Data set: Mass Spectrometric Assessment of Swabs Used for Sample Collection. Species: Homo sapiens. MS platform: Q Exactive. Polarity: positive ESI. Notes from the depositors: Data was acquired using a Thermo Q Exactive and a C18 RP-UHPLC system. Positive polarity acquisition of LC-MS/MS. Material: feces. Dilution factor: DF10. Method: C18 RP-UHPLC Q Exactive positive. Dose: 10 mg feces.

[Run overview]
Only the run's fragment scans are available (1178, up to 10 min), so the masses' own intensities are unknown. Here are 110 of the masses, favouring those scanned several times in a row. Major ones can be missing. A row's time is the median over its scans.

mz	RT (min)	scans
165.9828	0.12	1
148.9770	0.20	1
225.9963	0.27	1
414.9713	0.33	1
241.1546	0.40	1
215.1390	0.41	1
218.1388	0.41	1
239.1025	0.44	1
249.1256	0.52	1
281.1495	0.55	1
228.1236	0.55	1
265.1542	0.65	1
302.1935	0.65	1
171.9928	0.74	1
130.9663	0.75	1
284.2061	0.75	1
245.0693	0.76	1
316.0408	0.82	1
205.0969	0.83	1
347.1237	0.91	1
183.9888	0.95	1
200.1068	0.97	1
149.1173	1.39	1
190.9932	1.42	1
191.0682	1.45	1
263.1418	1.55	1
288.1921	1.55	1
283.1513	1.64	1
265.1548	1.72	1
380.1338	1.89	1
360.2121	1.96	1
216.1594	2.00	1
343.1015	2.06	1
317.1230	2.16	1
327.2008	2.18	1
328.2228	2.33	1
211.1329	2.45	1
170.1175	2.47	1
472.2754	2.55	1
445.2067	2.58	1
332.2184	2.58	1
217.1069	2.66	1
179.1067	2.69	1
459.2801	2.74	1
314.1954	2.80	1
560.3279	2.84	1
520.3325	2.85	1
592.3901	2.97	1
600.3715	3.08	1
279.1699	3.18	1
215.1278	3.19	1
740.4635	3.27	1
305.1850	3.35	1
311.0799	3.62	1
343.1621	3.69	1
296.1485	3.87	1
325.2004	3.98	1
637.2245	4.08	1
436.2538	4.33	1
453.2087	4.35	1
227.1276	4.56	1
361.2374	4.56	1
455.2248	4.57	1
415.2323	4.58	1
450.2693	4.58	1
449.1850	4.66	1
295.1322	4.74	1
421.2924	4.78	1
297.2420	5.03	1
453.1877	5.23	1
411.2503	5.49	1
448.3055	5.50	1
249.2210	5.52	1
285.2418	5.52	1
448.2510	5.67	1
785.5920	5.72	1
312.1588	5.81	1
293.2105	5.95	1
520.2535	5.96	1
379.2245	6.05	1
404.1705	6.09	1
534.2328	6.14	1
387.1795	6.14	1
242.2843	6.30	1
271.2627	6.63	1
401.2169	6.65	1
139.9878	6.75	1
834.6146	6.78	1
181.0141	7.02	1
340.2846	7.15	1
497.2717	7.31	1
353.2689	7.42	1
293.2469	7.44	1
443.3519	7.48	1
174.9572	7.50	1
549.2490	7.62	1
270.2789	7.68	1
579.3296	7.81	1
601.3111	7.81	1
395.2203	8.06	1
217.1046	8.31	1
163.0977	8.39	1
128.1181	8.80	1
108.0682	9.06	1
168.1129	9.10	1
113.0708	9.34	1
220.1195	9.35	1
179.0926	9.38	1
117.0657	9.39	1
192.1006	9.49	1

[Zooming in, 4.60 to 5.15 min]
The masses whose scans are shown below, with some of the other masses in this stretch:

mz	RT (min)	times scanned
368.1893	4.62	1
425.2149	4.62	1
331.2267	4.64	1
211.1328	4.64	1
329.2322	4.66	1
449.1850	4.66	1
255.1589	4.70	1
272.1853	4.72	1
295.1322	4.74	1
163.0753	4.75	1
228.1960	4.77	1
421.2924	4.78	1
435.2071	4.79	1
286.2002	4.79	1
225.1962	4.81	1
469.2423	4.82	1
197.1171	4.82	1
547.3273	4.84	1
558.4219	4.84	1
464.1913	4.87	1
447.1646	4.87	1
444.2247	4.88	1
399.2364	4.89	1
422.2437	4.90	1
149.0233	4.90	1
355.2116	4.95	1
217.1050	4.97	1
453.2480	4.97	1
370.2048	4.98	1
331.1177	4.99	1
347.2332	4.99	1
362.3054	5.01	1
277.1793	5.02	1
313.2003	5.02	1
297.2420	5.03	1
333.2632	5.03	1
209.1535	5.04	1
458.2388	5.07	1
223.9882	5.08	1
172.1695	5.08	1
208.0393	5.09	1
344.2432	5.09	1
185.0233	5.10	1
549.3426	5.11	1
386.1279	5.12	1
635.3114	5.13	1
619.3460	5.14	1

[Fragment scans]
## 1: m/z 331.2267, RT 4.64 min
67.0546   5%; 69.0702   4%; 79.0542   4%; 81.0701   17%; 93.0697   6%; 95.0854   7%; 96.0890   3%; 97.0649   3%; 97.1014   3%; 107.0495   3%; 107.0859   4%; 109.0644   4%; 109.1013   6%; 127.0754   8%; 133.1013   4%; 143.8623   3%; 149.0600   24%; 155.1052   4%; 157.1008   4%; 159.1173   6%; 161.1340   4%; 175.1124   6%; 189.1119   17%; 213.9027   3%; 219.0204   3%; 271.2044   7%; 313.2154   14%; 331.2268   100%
The ion is C21H31O3+. (p = 1.00).
Fragment ions: 67.0546 = C5H7+ | 69.0702 = C5H9+ | 79.0542 = C6H7+ | 81.0701 = C6H9+ | 93.0697 = C7H9+ | 95.0854 = C7H11+ | 97.0649 = C6H9O+ | 97.1014 = C7H13+ | 107.0495 = C7H7O+ | 107.0859 = C8H11+ | 109.0644 = C7H9O+ | 109.1013 = C8H13+ | 127.0754 = C7H11O2+ | 133.1013 = C10H13+ | 149.0600 = C9H9O2+ | 157.1008 = C12H13+ | 159.1173 = C12H15+ | 175.1124 = C12H15O+ | 271.2044 = C19H27O+ (C2H4O2 lost) | 313.2154 = C21H29O2+ (H2O lost) | 331.2268 = C21H31O3+ (precursor)
Candidates for C21H30O3 [M+H]+, with the chance of each: Trestolone acetate, CC(=O)OC1CCC2C3C(C)CC4=CC(=O)CCC4C3CCC12C 0.25 | CC(=O)OC1=CCC2C3CC=C4CC(O)CCC4(C)C3CCC12C 0.15 | CC(=O)OC1CCC2(C)C(=CC(=O)C3C4CCCC4(C)CCC32)C1 0.10 | Dehydroepiandrosterone acetate, CC(=O)OC1CCC2(C)C(=CCC3C4CCC(=O)C4(C)CCC32)C1 0.09 | 4beta,5beta-Epoxypregnane-3,20-dione, CC(=O)C1CCC2C3CCC45OC4C(=O)CCC5(C)C3CCC12C 0.08 | not listed 0.33

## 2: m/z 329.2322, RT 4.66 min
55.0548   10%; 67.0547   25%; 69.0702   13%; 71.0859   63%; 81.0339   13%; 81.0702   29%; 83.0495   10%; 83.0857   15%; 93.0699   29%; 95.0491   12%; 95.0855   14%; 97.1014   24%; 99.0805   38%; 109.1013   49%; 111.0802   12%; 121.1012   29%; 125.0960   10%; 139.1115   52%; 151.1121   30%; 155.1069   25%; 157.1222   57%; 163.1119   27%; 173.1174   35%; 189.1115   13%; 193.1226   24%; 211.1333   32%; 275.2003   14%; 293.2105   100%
C18H33O5+; most likely C18H32O5 as [M+H]+. No structure assigned. (p = 0.83).
Fragment ions: 55.0548 = C4H7+ | 67.0547 = C5H7+ | 69.0702 = C5H9+ | 71.0859 = C5H11+ | 81.0339 = C5H5O+ | 81.0702 = C6H9+ | 83.0495 = C5H7O+ | 83.0857 = C6H11+ | 93.0699 = C7H9+ | 95.0491 = C6H7O+ | 95.0855 = C7H11+ | 97.1014 = C7H13+ | 99.0805 = C6H11O+ | 109.1013 = C8H13+ | 111.0802 = C7H11O+ | 121.1012 = C9H13+ | 125.0960 = C8H13O+ | 139.1115 = C9H15O+ | 151.1121 = C10H15O+ | 155.1069 = C9H15O2+ | 157.1222 = C9H17O2+ | 163.1119 = C11H15O+ | 173.1174 = C9H17O3+ | 189.1115 = C9H17O4+ | 211.1333 = C12H19O3+ | 275.2003 = C18H27O2+ (3 H2O lost) | 293.2105 = C18H29O3+ (2 H2O lost)

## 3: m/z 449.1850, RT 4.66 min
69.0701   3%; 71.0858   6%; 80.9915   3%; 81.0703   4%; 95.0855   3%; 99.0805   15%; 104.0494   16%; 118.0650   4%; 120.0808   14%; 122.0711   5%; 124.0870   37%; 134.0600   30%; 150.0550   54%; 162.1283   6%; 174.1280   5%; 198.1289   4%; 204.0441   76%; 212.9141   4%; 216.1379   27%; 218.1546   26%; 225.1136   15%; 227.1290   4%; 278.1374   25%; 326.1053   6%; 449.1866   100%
C21H29N4O5S+; most likely C21H28N4O5S as [M+H]+. No structure assigned. (p = 0.81).
Fragment ions: 71.0858 = C5H11+ | 81.0703 = C6H9+ | 95.0855 = C7H11+ | 99.0805 = C6H11O+ | 104.0494 = C7H6N+ | 118.0650 = C8H8N+ | 120.0808 = C8H10N+ | 122.0711 = C6H8N3+ | 124.0870 = C6H10N3+ | 134.0600 = C8H8NO+ | 150.0550 = C8H8NO2+ | 162.1283 = C11H16N+ | 174.1280 = C12H16N+ | 216.1379 = C14H18NO+ | 218.1546 = C14H20NO+ | 225.1136 = C13H13N4+ | 227.1290 = C13H15N4+ | 326.1053 = C15H20NO5S+ | 449.1866 = C21H29N4O5S+ (precursor)
Candidates for C21H28N4O5S [M+H]+, with the chance of each: CCCCCC(=O)CC(Nc1ccc(S(=O)(=O)Nc2nc(C)cc(C)n2)cc1)C(=O)O (in silico) 0.11 | not listed 0.89

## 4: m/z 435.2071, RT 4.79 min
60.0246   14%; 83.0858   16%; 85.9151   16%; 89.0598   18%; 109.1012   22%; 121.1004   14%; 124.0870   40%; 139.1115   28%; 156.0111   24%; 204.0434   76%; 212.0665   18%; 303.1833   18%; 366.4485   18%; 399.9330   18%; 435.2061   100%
Low-mass fragments fit 124.0870 C6H10N3+, 109.1012 C8H13+, 89.0598 C4H9O2+, 83.0858 C6H11+. No confident formula. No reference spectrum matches.

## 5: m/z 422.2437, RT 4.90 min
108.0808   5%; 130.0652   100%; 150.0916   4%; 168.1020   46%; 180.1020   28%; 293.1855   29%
The ion is C25H32N3O3+. (p = 0.94).
Fragment ions: 108.0808 = C7H10N+ | 130.0652 = C9H8N+ | 150.0916 = C9H12NO+ | 168.1020 = C9H14NO2+ | 180.1020 = C10H14NO2+ | 293.1855 = C16H25N2O3+

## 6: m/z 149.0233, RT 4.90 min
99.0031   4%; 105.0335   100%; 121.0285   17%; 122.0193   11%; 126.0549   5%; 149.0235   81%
The ion is C8H5O3+. (p = 0.99).
Fragment ions: 105.0335 = C7H5O+ (CO2 lost) | 121.0285 = C7H5O2+ (CO lost) | 149.0235 = C8H5O3+ (precursor)

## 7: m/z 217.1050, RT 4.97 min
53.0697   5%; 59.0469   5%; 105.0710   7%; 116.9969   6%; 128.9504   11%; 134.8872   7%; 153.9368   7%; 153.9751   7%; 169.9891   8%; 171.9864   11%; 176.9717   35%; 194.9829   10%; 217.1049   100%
Reads as inorganic or metal-containing ion. (p = 0.80)

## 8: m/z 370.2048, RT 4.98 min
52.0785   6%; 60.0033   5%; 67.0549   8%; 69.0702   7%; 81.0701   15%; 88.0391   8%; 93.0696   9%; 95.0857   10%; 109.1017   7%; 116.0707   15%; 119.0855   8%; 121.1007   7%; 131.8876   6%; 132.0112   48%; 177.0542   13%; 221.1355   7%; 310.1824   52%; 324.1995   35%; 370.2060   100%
C19H32NO4S+; most likely C19H31NO4S as [M+H]+. No structure assigned. (p = 0.83). Likely class: Carboxylic acids and derivatives.
Fragment ions: 67.0549 = C5H7+ | 69.0702 = C5H9+ | 81.0701 = C6H9+ | 88.0391 = C3H6NO2+ | 93.0696 = C7H9+ | 95.0857 = C7H11+ | 109.1017 = C8H13+ | 116.0707 = C5H10NO2+ | 119.0855 = C9H11+ | 121.1007 = C9H13+ | 132.0112 = C4H6NO2S+ | 177.0542 = C10H9O3+ | 310.1824 = C17H28NO2S+ (C2H4O2 lost) | 324.1995 = C18H30NO2S+ (CH2O2 lost) | 370.2060 = C19H32NO4S+ (precursor)

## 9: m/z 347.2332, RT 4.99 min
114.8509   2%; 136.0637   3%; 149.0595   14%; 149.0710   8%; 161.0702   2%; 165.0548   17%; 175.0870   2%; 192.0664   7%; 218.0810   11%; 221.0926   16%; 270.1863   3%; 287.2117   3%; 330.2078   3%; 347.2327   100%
C20H31N2O3+; most likely C20H30N2O3 as [M+H]+. No structure assigned. (p = 0.85).
Fragment ions: 136.0637 = C7H8N2O+• | 149.0595 = C9H9O2+ | 149.0710 = C8H9N2O+ | 161.0702 = C9H9N2O+ | 165.0548 = C9H9O3+ | 175.0870 = C10H11N2O+ | 192.0664 = C10H10NO3+ | 218.0810 = C12H12NO3+ | 221.0926 = C11H13N2O3+ | 270.1863 = C18H24NO+ (C2H7NO2 lost) | 287.2117 = C18H27N2O+ (C2H4O2 lost) | 330.2078 = C20H28NO3+ (NH3 lost) | 347.2327 = C20H31N2O3+ (precursor)

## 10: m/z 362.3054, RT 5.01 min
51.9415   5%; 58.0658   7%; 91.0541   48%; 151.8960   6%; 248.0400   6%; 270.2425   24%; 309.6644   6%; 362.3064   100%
Likely C[N+](C)(CCCCCCCCCCCCCC(=O)O)Cc1ccccc1 or a close isomer (C23H40NO2, [M]+). (p = 0.75). Likely class: Benzene and substituted derivatives.
Fragment ions: 58.0658 = C3H8N+ | 91.0541 = C7H7+ | 270.2425 = C16H32NO2+ (C7H8 lost) | 362.3064 = C23H40NO2+ (precursor)

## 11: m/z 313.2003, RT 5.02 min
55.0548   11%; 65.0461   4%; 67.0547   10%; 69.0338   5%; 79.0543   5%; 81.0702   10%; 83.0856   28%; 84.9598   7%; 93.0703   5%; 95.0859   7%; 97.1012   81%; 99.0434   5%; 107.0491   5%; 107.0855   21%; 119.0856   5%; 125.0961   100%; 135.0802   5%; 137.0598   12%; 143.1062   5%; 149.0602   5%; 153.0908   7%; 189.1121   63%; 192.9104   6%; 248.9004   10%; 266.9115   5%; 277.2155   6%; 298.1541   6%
Best ion formula, uncertain: C17H29O5+. (p = 0.88).
Fragment ions: 55.0548 = C4H7+ | 67.0547 = C5H7+ | 69.0338 = C4H5O+ | 79.0543 = C6H7+ | 81.0702 = C6H9+ | 83.0856 = C6H11+ | 93.0703 = C7H9+ | 95.0859 = C7H11+ | 97.1012 = C7H13+ | 99.0434 = C5H7O2+ | 107.0491 = C7H7O+ | 107.0855 = C8H11+ | 119.0856 = C9H11+ | 125.0961 = C8H13O+ | 135.0802 = C9H11O+ | 137.0598 = C8H9O2+ | 143.1062 = C8H15O2+ | 149.0602 = C9H9O2+ | 153.0908 = C9H13O2+ | 189.1121 = C9H17O4+

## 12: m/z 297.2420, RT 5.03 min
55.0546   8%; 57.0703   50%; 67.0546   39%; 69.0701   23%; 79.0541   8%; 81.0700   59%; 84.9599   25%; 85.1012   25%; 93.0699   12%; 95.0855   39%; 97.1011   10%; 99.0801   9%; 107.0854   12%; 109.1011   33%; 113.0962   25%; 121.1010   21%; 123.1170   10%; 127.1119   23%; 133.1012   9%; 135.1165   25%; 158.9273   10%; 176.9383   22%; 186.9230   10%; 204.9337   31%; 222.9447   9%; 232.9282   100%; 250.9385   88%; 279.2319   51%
The ion is C18H33O3+. (p = 0.97).
Fragment ions: 55.0546 = C4H7+ | 57.0703 = C4H9+ | 67.0546 = C5H7+ | 69.0701 = C5H9+ | 79.0541 = C6H7+ | 81.0700 = C6H9+ | 85.1012 = C6H13+ | 93.0699 = C7H9+ | 95.0855 = C7H11+ | 97.1011 = C7H13+ | 99.0801 = C6H11O+ | 107.0854 = C8H11+ | 109.1011 = C8H13+ | 113.0962 = C7H13O+ | 121.1010 = C9H13+ | 123.1170 = C9H15+ | 127.1119 = C8H15O+ | 133.1012 = C10H13+ | 135.1165 = C10H15+ | 279.2319 = C18H31O2+ (H2O lost)

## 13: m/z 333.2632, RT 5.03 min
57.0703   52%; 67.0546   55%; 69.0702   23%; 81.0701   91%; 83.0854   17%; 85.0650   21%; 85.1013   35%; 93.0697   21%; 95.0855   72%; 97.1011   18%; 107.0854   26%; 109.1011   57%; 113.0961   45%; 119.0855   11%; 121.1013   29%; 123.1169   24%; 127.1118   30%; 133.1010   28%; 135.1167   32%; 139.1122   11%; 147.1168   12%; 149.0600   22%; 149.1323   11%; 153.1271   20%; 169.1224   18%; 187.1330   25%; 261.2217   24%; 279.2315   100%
C18H37O5+; most likely C18H36O5 as [M+H]+. No structure assigned. (p = 0.97). Likely class: Fatty Acyls.
Fragment ions: 57.0703 = C4H9+ | 67.0546 = C5H7+ | 69.0702 = C5H9+ | 81.0701 = C6H9+ | 83.0854 = C6H11+ | 85.0650 = C5H9O+ | 85.1013 = C6H13+ | 93.0697 = C7H9+ | 95.0855 = C7H11+ | 97.1011 = C7H13+ | 107.0854 = C8H11+ | 109.1011 = C8H13+ | 113.0961 = C7H13O+ | 119.0855 = C9H11+ | 121.1013 = C9H13+ | 123.1169 = C9H15+ | 127.1118 = C8H15O+ | 133.1010 = C10H13+ | 135.1167 = C10H15+ | 139.1122 = C9H15O+ | 147.1168 = C11H15+ | 149.1323 = C11H17+ | 153.1271 = C10H17O+ | 169.1224 = C10H17O2+ | 187.1330 = C10H19O3+ | 261.2217 = C18H29O+ | 279.2315 = C18H31O2+ (3 H2O lost)
Candidates for C18H36O5 [M+H]+, with the chance of each: 9,11,12-trihydroxyoctadecanoic acid, CCCCCCC(O)C(O)CC(O)CCCCCCCC(=O)O 0.09 | 10,11,12-trihydroxyoctadecanoic acid, CCCCCCC(O)C(O)C(O)CCCCCCCCC(=O)O 0.06 | 9,10,12-trihydroxyoctadecanoic acid, CCCCCCC(O)CC(O)C(O)CCCCCCCC(=O)O 0.05 | not listed 0.80

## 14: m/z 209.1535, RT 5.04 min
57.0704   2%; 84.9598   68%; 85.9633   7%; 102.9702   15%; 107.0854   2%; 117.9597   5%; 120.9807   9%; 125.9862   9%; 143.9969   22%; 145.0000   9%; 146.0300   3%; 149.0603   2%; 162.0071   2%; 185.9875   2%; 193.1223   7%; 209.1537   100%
The ion is C13H21O2+. This scan alone may not settle the call. Much of the strong signal is not assigned to this ion.

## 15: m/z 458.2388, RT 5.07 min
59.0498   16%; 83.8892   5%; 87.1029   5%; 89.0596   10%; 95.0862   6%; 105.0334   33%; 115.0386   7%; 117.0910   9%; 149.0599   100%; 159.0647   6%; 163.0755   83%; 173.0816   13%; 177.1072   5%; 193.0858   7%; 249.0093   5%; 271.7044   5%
C22H36NO9+; most likely C22H32O9 as [M+NH4]+. No structure assigned. (p = 0.93). Likely class: Benzene and substituted derivatives.
Fragment ions: 59.0498 = C3H7O+ | 89.0596 = C4H9O2+ | 95.0862 = C7H11+ | 105.0334 = C7H5O+ | 115.0386 = C5H7O3+ | 117.0910 = C6H13O2+ | 149.0599 = C9H9O2+ | 159.0647 = C7H11O4+ | 163.0755 = C10H11O2+ | 173.0816 = C8H13O4+ | 193.0858 = C11H13O3+

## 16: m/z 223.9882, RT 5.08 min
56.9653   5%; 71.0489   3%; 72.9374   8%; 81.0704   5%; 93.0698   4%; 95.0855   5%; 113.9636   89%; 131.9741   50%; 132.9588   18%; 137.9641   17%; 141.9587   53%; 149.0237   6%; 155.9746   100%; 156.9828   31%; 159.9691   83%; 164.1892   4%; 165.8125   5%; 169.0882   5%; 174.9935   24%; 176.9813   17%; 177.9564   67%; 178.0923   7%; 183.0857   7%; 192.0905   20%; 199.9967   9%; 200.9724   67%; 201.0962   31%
Reads as inorganic or metal-containing ion. (p = 0.80)

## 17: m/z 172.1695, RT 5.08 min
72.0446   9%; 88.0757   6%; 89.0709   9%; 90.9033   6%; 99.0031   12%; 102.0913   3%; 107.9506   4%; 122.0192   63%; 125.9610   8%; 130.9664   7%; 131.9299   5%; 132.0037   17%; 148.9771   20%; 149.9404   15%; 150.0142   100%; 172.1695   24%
The ion is C10H22NO+. Much of the strong signal is not assigned to this ion.

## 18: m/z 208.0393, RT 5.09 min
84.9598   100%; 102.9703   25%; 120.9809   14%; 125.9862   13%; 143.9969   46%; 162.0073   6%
Probably not a sample metabolite as such: calcium adduct ion, CaC7H10N3O2+. (p = 0.80)

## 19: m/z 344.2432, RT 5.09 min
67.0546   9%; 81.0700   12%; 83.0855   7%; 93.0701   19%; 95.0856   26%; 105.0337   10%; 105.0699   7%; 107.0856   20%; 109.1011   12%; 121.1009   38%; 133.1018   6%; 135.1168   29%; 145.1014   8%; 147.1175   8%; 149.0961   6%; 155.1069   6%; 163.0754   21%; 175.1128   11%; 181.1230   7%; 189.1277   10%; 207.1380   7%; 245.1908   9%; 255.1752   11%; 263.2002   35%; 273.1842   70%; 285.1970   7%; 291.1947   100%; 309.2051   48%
C18H34NO5+; most likely C18H30O5 as [M+NH4]+. No structure assigned. (p = 0.96).
Fragment ions: 67.0546 = C5H7+ | 81.0700 = C6H9+ | 83.0855 = C6H11+ | 93.0701 = C7H9+ | 95.0856 = C7H11+ | 105.0337 = C7H5O+ | 105.0699 = C8H9+ | 107.0856 = C8H11+ | 109.1011 = C8H13+ | 121.1009 = C9H13+ | 133.1018 = C10H13+ | 135.1168 = C10H15+ | 145.1014 = C11H13+ | 147.1175 = C11H15+ | 149.0961 = C10H13O+ | 155.1069 = C9H15O2+ | 163.0754 = C10H11O2+ | 181.1230 = C11H17O2+ | 189.1277 = C13H17O+ | 245.1908 = C17H25O+ | 255.1752 = C18H23O+ | 263.2002 = C17H27O2+ | 273.1842 = C18H25O2+ | 291.1947 = C18H27O3+ (2 H2O + NH3 lost) | 309.2051 = C18H29O4+ (H2O + NH3 lost)

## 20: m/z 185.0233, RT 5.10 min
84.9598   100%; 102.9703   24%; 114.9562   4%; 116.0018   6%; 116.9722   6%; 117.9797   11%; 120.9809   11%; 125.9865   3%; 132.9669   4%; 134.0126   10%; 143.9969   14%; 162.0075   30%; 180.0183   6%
Probably not a sample metabolite as such: calcium adduct ion, CaC5H9N2O3+. (p = 0.93)

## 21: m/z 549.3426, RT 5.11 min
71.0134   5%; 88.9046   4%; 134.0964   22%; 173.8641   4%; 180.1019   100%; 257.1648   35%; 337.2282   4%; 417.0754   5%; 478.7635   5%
Low-mass fragments fit 134.0964 C9H12N+, 71.0134 C3H3O2+. Candidate ion formulas, none certain: C32H45N4O4+, score 0.10. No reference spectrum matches.

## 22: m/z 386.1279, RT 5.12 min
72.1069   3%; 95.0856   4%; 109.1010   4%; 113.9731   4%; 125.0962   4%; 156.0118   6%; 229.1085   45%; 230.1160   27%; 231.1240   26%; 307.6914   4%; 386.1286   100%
C18H20N5O3S+; most likely C18H19N5O3S as [M+H]+. No structure assigned. (p = 0.96). Likely class: Benzene and substituted derivatives.
Fragment ions: 95.0856 = C7H11+ | 109.1010 = C8H13+ | 125.0962 = C8H13O+ | 156.0118 = C6H6NO2S+ | 229.1085 = C12H13N4O+ | 230.1160 = C12H14N4O+• | 231.1240 = C12H15N4O+ | 386.1286 = C18H20N5O3S+ (precursor)
Candidates for C18H19N5O3S [M+H]+, with the chance of each: Nc1ccc(S(=O)(=O)Nc2nc3ccccc3nc2N2CCOCC2)cc1 0.11 | not listed 0.89

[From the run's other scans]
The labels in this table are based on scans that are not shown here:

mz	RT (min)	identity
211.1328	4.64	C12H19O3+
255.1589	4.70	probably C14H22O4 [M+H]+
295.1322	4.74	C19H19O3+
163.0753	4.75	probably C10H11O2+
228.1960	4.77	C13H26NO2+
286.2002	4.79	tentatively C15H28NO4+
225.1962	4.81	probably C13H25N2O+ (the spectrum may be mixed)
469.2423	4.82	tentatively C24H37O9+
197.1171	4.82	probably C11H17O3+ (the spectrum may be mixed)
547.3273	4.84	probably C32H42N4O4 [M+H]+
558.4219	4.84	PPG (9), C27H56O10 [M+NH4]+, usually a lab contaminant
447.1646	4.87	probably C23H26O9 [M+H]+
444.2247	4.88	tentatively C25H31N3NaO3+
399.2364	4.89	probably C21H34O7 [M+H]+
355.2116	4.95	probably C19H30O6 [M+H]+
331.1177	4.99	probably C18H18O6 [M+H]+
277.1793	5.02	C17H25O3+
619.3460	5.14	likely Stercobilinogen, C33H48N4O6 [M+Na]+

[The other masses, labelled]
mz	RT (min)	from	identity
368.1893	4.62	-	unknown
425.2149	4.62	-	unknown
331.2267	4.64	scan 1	C21H31O3+
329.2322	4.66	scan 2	probably C18H32O5 [M+H]+
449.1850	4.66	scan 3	probably C21H28N4O5S [M+H]+
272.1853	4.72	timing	probably [M+NH4]+ of the molecule that gives 255.1589 (C14H22O4)
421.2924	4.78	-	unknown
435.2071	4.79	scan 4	unknown
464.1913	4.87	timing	probably [M+NH4]+ of the molecule that gives 447.1646 (C23H26O9)
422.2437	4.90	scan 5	C25H32N3O3+
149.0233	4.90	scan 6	C8H5O3+
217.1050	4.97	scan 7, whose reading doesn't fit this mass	unknown
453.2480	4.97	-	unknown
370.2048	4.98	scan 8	probably C19H31NO4S [M+H]+
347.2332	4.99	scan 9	probably C20H30N2O3 [M+H]+
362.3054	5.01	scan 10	likely C[N+](C)(CCCCCCCCCCCCCC(=O)O)Cc1ccccc1 or an isomer, C23H40NO2 [M]+
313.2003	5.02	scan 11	tentatively C17H29O5+
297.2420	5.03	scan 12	C18H33O3+
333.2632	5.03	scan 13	probably C18H36O5 [M+H]+
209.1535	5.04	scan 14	probably C13H21O2+ (the spectrum may be mixed)
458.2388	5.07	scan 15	probably C22H32O9 [M+NH4]+
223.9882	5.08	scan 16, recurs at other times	probably an inorganic or metal-containing ion (perhaps background, or a peak's tail)
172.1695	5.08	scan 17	probably C10H22NO+ (the spectrum may be mixed)
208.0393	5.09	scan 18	probably a calcium adduct ion
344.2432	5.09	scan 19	probably C18H30O5 [M+NH4]+
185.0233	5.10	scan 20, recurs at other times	probably a calcium adduct ion (perhaps background, or a peak's tail)
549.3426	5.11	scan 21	unknown
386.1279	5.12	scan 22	probably C18H19N5O3S [M+H]+
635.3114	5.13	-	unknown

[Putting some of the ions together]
- At 4.70 min, 2 masses probably come from one molecule, C14H22O4: 255.1589 [M+H]+ and 272.1853 [M+NH4]+.
- At 4.87 min, 2 masses probably come from one molecule, C23H26O9: 447.1646 [M+H]+ and 464.1913 [M+NH4]+.